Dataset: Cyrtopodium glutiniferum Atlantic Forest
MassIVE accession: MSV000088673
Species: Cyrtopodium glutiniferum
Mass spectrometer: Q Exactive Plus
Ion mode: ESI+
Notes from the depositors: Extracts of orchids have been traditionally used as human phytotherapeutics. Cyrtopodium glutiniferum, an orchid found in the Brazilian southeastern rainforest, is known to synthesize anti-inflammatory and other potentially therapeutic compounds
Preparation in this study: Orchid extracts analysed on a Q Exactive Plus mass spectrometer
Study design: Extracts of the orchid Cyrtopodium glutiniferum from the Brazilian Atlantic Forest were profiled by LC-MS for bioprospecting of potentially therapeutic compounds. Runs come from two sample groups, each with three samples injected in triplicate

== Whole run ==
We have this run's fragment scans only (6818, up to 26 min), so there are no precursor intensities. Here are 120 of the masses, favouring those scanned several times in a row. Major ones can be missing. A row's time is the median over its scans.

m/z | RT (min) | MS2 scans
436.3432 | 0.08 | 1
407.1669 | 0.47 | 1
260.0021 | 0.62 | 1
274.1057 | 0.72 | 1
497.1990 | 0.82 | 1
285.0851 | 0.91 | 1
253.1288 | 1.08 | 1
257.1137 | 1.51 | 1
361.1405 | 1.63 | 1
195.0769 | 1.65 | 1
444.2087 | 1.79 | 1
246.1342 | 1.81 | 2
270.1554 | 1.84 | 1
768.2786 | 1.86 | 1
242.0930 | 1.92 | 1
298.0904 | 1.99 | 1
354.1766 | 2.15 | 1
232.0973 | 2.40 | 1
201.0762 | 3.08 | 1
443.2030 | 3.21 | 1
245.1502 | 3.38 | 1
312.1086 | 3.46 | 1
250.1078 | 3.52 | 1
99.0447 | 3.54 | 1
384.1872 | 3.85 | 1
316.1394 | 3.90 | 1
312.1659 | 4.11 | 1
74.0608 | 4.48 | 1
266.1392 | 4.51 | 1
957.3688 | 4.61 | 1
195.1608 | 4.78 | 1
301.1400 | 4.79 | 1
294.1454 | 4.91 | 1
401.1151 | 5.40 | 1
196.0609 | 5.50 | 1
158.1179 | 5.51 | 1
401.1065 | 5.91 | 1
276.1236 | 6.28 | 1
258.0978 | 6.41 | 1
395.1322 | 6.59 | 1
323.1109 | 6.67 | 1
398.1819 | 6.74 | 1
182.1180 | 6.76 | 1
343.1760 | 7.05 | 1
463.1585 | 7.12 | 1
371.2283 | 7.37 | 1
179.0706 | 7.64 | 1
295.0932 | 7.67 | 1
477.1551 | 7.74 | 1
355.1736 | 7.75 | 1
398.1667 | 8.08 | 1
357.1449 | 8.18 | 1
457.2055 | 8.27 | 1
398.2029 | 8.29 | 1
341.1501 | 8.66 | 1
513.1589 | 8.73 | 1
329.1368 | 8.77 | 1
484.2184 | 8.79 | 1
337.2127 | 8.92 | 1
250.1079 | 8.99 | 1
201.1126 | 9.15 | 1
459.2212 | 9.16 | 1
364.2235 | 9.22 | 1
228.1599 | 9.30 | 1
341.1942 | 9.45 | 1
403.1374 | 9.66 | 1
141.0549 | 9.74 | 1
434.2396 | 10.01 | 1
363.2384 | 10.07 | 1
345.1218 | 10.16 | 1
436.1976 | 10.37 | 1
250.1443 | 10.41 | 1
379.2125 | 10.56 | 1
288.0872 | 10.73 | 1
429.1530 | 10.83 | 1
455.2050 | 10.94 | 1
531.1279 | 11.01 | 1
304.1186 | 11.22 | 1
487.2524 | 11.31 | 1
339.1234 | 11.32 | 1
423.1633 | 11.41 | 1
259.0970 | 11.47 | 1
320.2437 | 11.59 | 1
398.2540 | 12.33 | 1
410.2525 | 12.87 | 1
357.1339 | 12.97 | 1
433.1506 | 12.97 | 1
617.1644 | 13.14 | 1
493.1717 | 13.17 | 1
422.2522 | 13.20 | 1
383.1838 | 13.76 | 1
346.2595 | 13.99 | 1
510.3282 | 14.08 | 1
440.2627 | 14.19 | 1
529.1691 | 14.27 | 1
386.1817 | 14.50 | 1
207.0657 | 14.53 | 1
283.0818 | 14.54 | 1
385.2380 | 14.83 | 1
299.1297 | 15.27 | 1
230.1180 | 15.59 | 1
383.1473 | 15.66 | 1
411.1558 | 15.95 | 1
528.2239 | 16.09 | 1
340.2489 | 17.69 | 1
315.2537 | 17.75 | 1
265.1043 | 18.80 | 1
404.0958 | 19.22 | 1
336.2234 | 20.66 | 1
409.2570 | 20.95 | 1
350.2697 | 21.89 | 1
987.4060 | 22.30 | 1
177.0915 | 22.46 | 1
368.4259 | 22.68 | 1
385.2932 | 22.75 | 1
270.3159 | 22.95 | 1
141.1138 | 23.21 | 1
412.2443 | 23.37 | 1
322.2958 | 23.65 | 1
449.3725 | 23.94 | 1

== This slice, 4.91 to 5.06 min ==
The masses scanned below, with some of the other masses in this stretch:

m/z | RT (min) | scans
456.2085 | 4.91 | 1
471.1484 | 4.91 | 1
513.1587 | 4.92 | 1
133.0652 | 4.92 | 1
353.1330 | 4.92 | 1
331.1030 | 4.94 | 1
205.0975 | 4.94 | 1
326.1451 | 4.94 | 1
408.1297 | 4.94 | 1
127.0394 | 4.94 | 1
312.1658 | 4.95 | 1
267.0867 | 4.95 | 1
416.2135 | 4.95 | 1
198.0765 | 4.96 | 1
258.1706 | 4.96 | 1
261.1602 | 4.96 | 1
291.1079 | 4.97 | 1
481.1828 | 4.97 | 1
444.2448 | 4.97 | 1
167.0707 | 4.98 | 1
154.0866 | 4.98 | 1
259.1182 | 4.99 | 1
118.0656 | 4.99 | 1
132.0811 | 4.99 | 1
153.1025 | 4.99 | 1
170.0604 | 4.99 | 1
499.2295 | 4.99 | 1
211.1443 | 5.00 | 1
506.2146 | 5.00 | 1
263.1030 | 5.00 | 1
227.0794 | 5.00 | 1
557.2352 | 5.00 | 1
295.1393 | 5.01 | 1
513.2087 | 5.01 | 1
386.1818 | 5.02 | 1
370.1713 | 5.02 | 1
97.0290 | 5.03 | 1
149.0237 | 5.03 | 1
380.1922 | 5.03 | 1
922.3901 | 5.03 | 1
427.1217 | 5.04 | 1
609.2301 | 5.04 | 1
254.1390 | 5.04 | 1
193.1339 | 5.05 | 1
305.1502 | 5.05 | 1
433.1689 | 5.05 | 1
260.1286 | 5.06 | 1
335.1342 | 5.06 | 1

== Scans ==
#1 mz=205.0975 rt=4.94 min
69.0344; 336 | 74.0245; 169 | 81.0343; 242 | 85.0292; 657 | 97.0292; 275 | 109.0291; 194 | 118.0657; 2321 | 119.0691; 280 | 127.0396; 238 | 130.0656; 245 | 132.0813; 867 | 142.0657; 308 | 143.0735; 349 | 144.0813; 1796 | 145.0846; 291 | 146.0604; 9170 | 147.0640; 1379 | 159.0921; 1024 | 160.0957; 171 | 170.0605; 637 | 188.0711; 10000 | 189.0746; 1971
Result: [M+H]+, C11H12N2O2, NC(Cc1c[nH]c2ccccc12)C(=O)O, Tryptophan [level 2] Alternative with the same formula: O=C(O)CNCc1c[nH]c2ccccc12.
Peak assignments: 188.0711 = C11H10NO2+; 170.0605 = C11H8NO+; 159.0921 = C10H11N2+; 146.0604 = C9H8NO+; 144.0813 = C10H10N+; 142.0657 = C10H8N+; 132.0813 = C9H10N+; 130.0656 = C9H8N+; 118.0657 = C8H8N+; 74.0245 = C2H4NO2+

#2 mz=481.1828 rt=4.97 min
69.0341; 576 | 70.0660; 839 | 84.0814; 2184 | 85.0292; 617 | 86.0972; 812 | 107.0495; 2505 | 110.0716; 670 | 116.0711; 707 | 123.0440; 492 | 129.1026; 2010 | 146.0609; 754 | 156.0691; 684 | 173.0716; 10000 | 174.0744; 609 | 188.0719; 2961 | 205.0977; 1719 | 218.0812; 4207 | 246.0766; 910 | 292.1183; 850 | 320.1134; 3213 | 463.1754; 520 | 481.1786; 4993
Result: Fragments with one fitting formula: 129.1026 C6H13N2O+, 116.0711 C5H10NO2+, 110.0716 C5H8N3+, 107.0495 C7H7O+, 86.0972 C5H12N+, 85.0292 C4H5O2+, 84.0814 C5H10N+, 69.0341 C4H5O+.

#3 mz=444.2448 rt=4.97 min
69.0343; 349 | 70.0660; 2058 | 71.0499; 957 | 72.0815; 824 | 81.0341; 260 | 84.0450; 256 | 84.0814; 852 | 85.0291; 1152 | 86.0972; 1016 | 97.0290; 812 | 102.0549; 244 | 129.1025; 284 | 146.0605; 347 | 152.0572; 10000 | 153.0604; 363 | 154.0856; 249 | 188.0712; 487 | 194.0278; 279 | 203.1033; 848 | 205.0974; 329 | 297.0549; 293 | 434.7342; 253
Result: Fragments with one fitting formula: 97.0290 C5H5O2+, 86.0972 C5H12N+, 85.0291 C4H5O2+, 84.0814 C5H10N+, 72.0815 C4H10N+, 71.0499 C4H7O+, 70.0660 C4H8N+.

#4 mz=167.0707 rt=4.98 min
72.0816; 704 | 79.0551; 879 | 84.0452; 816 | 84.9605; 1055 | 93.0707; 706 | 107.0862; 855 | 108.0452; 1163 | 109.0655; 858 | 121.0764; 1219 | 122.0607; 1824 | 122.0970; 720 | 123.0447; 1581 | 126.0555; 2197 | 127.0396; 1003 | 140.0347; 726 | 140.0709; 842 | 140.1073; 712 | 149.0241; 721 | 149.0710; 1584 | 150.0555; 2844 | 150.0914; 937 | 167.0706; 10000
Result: The ion is C9H11O3+.

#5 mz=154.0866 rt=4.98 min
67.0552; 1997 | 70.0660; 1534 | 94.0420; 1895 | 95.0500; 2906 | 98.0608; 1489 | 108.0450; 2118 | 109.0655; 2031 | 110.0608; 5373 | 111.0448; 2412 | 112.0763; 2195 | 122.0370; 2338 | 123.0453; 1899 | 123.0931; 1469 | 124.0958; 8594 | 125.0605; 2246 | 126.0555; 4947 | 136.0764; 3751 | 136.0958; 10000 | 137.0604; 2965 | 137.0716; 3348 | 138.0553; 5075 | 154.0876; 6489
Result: The ion is C8H12NO2+.
Peak assignments: 154.0876 = C8H12NO2+ (precursor); 138.0553 = C7H8NO2+; 137.0604 = C8H9O2+; 136.0764 = C8H10NO+; 126.0555 = C6H8NO2+; 125.0605 = C7H9O2+; 123.0453 = C7H7O2+; 122.0370 = C7H6O2+•; 112.0763 = C6H10NO+; 111.0448 = C6H7O2+; 110.0608 = C6H8NO+; 109.0655 = C7H9O+; 108.0450 = C6H6NO+; 98.0608 = C5H8NO+; 95.0500 = C6H7O+; 94.0420 = C6H6O+•; 70.0660 = C4H8N+; 67.0552 = C5H7+
Structure candidates for C8H11NO2 [M+H]+, most likely first: Vanillylamine, COc1cc(CN)ccc1O (0.16); amino-(4-methoxyphenyl)methanol, COc1ccc(C(N)O)cc1 (0.03); something else (0.81)

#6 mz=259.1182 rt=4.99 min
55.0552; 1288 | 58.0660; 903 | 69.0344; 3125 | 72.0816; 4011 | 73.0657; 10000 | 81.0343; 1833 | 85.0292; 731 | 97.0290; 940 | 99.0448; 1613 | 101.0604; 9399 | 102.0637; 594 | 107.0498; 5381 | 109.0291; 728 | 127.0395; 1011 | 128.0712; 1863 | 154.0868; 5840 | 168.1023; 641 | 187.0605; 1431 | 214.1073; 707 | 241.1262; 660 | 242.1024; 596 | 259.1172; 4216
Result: The ion is C12H19O6+. Another ion of the same compound would help confirm this.
Peak assignments: 259.1172 = C12H19O6+ (precursor); 187.0605 = C8H11O5+; 127.0395 = C6H7O3+; 109.0291 = C6H5O2+; 107.0498 = C7H7O+; 101.0604 = C5H9O2+; 99.0448 = C5H7O2+; 97.0290 = C5H5O2+; 85.0292 = C4H5O2+; 81.0343 = C5H5O+; 73.0657 = C4H9O+; 69.0344 = C4H5O+; 55.0552 = C4H7+

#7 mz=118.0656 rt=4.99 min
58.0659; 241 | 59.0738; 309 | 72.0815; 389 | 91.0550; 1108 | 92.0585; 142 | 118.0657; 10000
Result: The ion is C8H8N+.
Peak assignments: 118.0657 = C8H8N+ (precursor); 91.0550 = C7H7+

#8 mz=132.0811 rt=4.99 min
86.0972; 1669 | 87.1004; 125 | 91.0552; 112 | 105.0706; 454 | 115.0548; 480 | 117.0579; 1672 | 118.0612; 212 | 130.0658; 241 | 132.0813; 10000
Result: The ion is C9H10N+. Likely class: Indoles and derivatives.
Peak assignments: 132.0813 = C9H10N+ (precursor); 117.0579 = C8H7N+•; 115.0548 = C9H7+; 105.0706 = C8H9+; 91.0552 = C7H7+

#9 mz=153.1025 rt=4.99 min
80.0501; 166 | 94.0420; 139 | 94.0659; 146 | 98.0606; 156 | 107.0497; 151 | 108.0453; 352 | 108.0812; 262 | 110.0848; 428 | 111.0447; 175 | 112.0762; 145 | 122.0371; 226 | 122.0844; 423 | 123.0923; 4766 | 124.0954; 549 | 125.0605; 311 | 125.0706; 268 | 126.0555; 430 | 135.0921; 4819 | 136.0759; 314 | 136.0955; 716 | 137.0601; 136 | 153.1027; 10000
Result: C8H13N2O+; most likely C8H12N2O as [M+H]+. No structure assigned.
Peak assignments: 153.1027 = C8H13N2O+ (precursor); 136.0759 = C8H10NO+; 135.0921 = C8H11N2+; 125.0706 = C6H9N2O+; 123.0923 = C7H11N2+; 108.0812 = C7H10N+; 108.0453 = C6H6NO+

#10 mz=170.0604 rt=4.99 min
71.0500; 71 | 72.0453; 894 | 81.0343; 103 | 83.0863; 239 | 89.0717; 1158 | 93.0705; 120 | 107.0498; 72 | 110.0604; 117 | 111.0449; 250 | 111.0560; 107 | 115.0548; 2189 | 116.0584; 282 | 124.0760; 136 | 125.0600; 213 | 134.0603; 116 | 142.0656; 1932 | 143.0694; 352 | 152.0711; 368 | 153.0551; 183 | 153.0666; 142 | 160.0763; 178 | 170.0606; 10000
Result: C11H8NO+; most likely C11H7NO as [M+H]+. No structure assigned.
Peak assignments: 170.0606 = C11H8NO+ (precursor); 142.0656 = C10H8N+; 115.0548 = C9H7+; 81.0343 = C5H5O+

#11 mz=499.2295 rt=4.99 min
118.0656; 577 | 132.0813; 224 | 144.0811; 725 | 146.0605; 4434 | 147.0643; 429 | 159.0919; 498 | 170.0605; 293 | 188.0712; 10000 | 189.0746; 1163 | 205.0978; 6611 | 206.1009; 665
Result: Fragments with one fitting formula: 146.0605 C9H8NO+, 144.0811 C10H10N+, 118.0656 C8H8N+.

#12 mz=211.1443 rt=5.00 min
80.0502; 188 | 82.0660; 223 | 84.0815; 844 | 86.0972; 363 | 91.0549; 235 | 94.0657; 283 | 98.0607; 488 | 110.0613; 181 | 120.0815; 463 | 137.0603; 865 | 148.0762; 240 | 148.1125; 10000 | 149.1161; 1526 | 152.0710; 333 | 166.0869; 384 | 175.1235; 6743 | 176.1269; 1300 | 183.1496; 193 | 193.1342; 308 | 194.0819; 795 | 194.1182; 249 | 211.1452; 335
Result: The ion is C11H19N2O2+.
Peak assignments: 211.1452 = C11H19N2O2+ (precursor); 175.1235 = C11H15N2+; 148.1125 = C10H14N+; 137.0603 = C8H9O2+; 120.0815 = C8H10N+; 98.0607 = C5H8NO+; 84.0815 = C5H10N+

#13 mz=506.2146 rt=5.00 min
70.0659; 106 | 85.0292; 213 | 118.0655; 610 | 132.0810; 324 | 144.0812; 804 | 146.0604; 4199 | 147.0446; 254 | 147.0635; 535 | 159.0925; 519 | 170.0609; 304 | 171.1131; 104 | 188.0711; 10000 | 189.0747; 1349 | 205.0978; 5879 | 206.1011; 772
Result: Fragments with one fitting formula: 159.0925 C10H11N2+, 146.0604 C9H8NO+, 144.0812 C10H10N+, 118.0655 C8H8N+.

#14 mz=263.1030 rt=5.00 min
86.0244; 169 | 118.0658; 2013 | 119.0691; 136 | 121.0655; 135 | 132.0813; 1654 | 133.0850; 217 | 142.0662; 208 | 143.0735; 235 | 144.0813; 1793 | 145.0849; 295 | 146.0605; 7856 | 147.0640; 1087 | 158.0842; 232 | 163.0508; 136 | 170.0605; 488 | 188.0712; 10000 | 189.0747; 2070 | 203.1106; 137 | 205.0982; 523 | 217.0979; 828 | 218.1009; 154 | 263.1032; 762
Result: C13H15N2O4+; most likely C13H14N2O4 as [M+H]+. No structure assigned.
Peak assignments: 263.1032 = C13H15N2O4+ (precursor); 217.0979 = C12H13N2O2+; 205.0982 = C11H13N2O2+; 188.0712 = C11H10NO2+; 170.0605 = C11H8NO+; 146.0605 = C9H8NO+; 144.0813 = C10H10N+; 132.0813 = C9H10N+; 118.0658 = C8H8N+
Structure candidates for C13H14N2O4 [M+H]+, most likely first: 2-(1H-indol-3-ylmethylamino)butanedioic acid, O=C(O)CC(NCc1c[nH]c2ccccc12)C(=O)O (0.25); something else (0.75)

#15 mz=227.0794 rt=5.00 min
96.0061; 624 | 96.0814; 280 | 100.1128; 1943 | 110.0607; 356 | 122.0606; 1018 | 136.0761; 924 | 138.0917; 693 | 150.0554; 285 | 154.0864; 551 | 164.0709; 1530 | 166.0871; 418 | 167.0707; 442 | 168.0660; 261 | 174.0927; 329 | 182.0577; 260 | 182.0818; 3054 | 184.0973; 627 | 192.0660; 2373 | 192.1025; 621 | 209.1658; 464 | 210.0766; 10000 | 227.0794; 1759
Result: Elutes with scan 1, and together they fit one molecule, C11H12N2O2, as [M+H]+ there and [M+Na]+ here. [M+Na]+ of C11H12N2O2, probably Tryptophan, NC(Cc1c[nH]c2ccccc12)C(=O)O. Likely class: Indoles and derivatives. Another ion of the same compound would help confirm this.
Peak assignments: 227.0794 = C11H12N2NaO2+ (precursor); 210.0766 = C11H11N2NaO+•; 182.0818 = C10H11N2Na+•; 164.0709 = C9H10NO2+; 136.0761 = C8H10NO+; 122.0606 = C7H8NO+; 96.0061 = C2H3NNaO2+

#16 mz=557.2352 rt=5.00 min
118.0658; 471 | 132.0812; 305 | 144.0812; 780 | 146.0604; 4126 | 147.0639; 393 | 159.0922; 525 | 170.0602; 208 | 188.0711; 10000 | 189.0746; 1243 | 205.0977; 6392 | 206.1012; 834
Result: Fragments with one fitting formula: 159.0922 C10H11N2+, 146.0604 C9H8NO+, 144.0812 C10H10N+.

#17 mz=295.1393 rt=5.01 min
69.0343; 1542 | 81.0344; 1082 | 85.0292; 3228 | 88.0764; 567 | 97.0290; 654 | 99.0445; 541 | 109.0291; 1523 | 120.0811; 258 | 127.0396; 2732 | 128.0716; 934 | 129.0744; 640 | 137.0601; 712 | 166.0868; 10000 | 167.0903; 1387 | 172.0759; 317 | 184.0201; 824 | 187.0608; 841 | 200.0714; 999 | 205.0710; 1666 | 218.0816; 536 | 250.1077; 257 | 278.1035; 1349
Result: C12H23O8+; most likely C12H22O8 as [M+H]+. No structure assigned.

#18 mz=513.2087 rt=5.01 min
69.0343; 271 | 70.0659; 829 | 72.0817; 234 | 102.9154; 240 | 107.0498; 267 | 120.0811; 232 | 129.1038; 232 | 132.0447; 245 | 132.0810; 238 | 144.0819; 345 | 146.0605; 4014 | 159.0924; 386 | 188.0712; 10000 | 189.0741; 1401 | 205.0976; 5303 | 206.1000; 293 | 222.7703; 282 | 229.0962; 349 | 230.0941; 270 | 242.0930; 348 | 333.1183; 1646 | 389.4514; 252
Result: Fragments with one fitting formula: 146.0605 C9H8NO+, 70.0659 C4H8N+.

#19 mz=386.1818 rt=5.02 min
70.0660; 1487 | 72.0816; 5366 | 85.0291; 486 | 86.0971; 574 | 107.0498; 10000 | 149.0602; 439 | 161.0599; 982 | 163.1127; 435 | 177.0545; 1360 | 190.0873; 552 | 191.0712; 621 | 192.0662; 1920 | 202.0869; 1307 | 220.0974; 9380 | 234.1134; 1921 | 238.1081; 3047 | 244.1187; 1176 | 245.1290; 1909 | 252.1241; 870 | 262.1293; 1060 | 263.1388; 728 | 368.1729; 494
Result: The ion is C18H28NO8+.
Peak assignments: 368.1729 = C18H26NO7+; 262.1293 = C11H20NO6+; 252.1241 = C13H18NO4+; 244.1187 = C11H18NO5+; 238.1081 = C12H16NO4+; 234.1134 = C13H16NO3+; 220.0974 = C12H14NO3+; 202.0869 = C12H12NO2+; 192.0662 = C10H10NO3+; 191.0712 = C11H11O3+; 190.0873 = C11H12NO2+; 163.1127 = C11H15O+; 161.0599 = C10H9O2+; 149.0602 = C9H9O2+; 107.0498 = C7H7O+; 86.0971 = C5H12N+; 85.0291 = C4H5O2+; 72.0816 = C4H10N+; 70.0660 = C4H8N+

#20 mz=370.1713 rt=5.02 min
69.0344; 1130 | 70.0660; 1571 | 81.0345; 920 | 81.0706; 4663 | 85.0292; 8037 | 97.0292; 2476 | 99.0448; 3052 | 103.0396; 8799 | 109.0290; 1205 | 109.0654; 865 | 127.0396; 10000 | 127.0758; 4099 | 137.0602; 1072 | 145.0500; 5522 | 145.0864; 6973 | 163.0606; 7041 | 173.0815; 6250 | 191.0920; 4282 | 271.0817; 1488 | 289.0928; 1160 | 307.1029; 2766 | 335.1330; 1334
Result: C14H28NO10+; most likely C14H24O10 as [M+NH4]+. No structure assigned.
Peak assignments: 289.0928 = C12H17O8+; 191.0920 = C8H15O5+; 173.0815 = C8H13O4+; 163.0606 = C6H11O5+; 145.0864 = C7H13O3+; 145.0500 = C6H9O4+; 137.0602 = C8H9O2+; 127.0758 = C7H11O2+; 127.0396 = C6H7O3+; 109.0654 = C7H9O+; 109.0290 = C6H5O2+; 103.0396 = C4H7O3+; 99.0448 = C5H7O2+; 97.0292 = C5H5O2+; 85.0292 = C4H5O2+; 81.0706 = C6H9+; 81.0345 = C5H5O+; 69.0344 = C4H5O+

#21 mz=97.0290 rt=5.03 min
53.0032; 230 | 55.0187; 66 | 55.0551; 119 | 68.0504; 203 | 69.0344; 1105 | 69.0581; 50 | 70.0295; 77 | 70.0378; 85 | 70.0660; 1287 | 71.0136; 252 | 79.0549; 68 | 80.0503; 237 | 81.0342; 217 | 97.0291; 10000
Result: Losses from the precursor: CO to 69.0344. Fragments with one fitting formula: 81.0342 C5H5O+, 71.0136 C3H3O2+.

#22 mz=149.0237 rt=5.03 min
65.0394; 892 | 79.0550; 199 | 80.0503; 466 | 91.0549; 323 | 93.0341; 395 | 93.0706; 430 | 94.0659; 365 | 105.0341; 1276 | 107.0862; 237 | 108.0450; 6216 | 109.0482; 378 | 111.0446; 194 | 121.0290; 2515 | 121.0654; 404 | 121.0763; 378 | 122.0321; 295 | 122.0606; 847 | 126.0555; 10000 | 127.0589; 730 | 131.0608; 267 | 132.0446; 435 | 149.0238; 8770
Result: The ion is C8H5O3+. A better scan would help confirm this.

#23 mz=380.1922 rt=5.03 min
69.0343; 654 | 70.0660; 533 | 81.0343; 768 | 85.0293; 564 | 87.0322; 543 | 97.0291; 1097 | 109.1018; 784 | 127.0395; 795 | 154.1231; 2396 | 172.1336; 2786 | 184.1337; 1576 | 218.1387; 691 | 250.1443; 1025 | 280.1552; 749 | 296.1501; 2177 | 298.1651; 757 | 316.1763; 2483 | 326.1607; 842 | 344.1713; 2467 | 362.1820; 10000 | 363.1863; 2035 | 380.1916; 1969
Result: C16H30NO9+; most likely C16H29NO9 as [M+H]+. No structure assigned. Likely class: Carboxylic acids and derivatives.
Peak assignments: 380.1916 = C16H30NO9+ (precursor); 362.1820 = C16H28NO8+; 344.1713 = C16H26NO7+; 326.1607 = C16H24NO6+; 316.1763 = C15H26NO6+; 296.1501 = C15H22NO5+; 280.1552 = C15H22NO4+; 250.1443 = C14H20NO3+; 184.1337 = C10H18NO2+; 172.1336 = C9H18NO2+; 154.1231 = C9H16NO+; 127.0395 = C6H7O3+; 109.1018 = C8H13+; 97.0291 = C5H5O2+; 85.0293 = C4H5O2+; 81.0343 = C5H5O+; 70.0660 = C4H8N+; 69.0343 = C4H5O+

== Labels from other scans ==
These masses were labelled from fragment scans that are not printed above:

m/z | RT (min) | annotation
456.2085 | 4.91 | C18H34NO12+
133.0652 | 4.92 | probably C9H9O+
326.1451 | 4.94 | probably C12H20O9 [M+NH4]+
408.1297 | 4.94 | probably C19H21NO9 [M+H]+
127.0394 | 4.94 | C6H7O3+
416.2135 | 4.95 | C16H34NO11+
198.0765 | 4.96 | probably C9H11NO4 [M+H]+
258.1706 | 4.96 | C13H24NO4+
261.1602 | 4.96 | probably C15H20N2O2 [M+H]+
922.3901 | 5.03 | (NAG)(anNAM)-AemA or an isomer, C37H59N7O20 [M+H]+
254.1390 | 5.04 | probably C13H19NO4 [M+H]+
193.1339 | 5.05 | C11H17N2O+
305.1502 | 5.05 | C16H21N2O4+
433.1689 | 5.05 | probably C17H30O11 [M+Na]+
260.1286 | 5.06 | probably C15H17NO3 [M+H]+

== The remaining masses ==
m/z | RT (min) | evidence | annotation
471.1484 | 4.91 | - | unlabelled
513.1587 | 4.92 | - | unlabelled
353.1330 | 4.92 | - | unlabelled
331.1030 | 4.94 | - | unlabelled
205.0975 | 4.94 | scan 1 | putatively Tryptophan or an isomer, C11H12N2O2 [M+H]+
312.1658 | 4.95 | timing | probably [M+NH4]+ of the molecule that gives 295.1393 (C12H22O8)
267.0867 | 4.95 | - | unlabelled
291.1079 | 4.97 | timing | probably [M+H-H2O]+ of the molecule that gives 326.1451 (C12H20O9)
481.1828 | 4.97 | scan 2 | unlabelled
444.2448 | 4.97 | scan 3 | unlabelled
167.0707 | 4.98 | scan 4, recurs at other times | probably C9H11O3+ (perhaps background, or a peak's tail)
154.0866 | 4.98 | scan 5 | C8H12NO2+
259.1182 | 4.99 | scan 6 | probably C12H19O6+
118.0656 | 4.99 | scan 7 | C8H8N+
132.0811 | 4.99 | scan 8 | C9H10N+
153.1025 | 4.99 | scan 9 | probably C8H12N2O [M+H]+
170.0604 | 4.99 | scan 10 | probably C11H7NO [M+H]+
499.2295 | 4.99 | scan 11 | unlabelled
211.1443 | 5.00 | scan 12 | C11H19N2O2+
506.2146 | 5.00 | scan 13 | unlabelled
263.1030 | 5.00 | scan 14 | probably C13H14N2O4 [M+H]+
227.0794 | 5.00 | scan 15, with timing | probably [M+Na]+ of the molecule that gives 205.0975 (putatively Tryptophan or an isomer)
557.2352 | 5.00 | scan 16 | unlabelled
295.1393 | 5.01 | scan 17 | probably C12H22O8 [M+H]+
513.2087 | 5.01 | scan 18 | unlabelled
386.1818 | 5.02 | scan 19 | C18H28NO8+
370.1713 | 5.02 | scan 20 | probably C14H24O10 [M+NH4]+
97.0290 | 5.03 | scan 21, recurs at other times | unlabelled (perhaps background, or a peak's tail)
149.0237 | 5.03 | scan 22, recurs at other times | probably C8H5O3+ (perhaps background, or a peak's tail)
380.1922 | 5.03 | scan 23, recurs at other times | probably C16H29NO9 [M+H]+ (perhaps background, or a peak's tail)
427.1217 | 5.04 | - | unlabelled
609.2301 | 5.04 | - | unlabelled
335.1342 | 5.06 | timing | probably [M+H-H2O]+ of the molecule that gives 370.1713 (C14H24O10)

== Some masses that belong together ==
- At 4.94 min, 2 masses probably come from one molecule, putatively Tryptophan or an isomer (C11H12N2O2): 205.0975 [M+H]+ and 227.0794 [M+Na]+.
- At 4.94 min, 2 masses probably come from one molecule, C12H20O9: 326.1451 [M+NH4]+ and 291.1079 [M+H-H2O]+.
- At 5.01 min, 2 masses probably come from one molecule, C12H22O8: 295.1393 [M+H]+ and 312.1658 [M+NH4]+.
- At 5.02 min, 2 masses probably come from one molecule, C14H24O10: 370.1713 [M+NH4]+ and 335.1342 [M+H-H2O]+.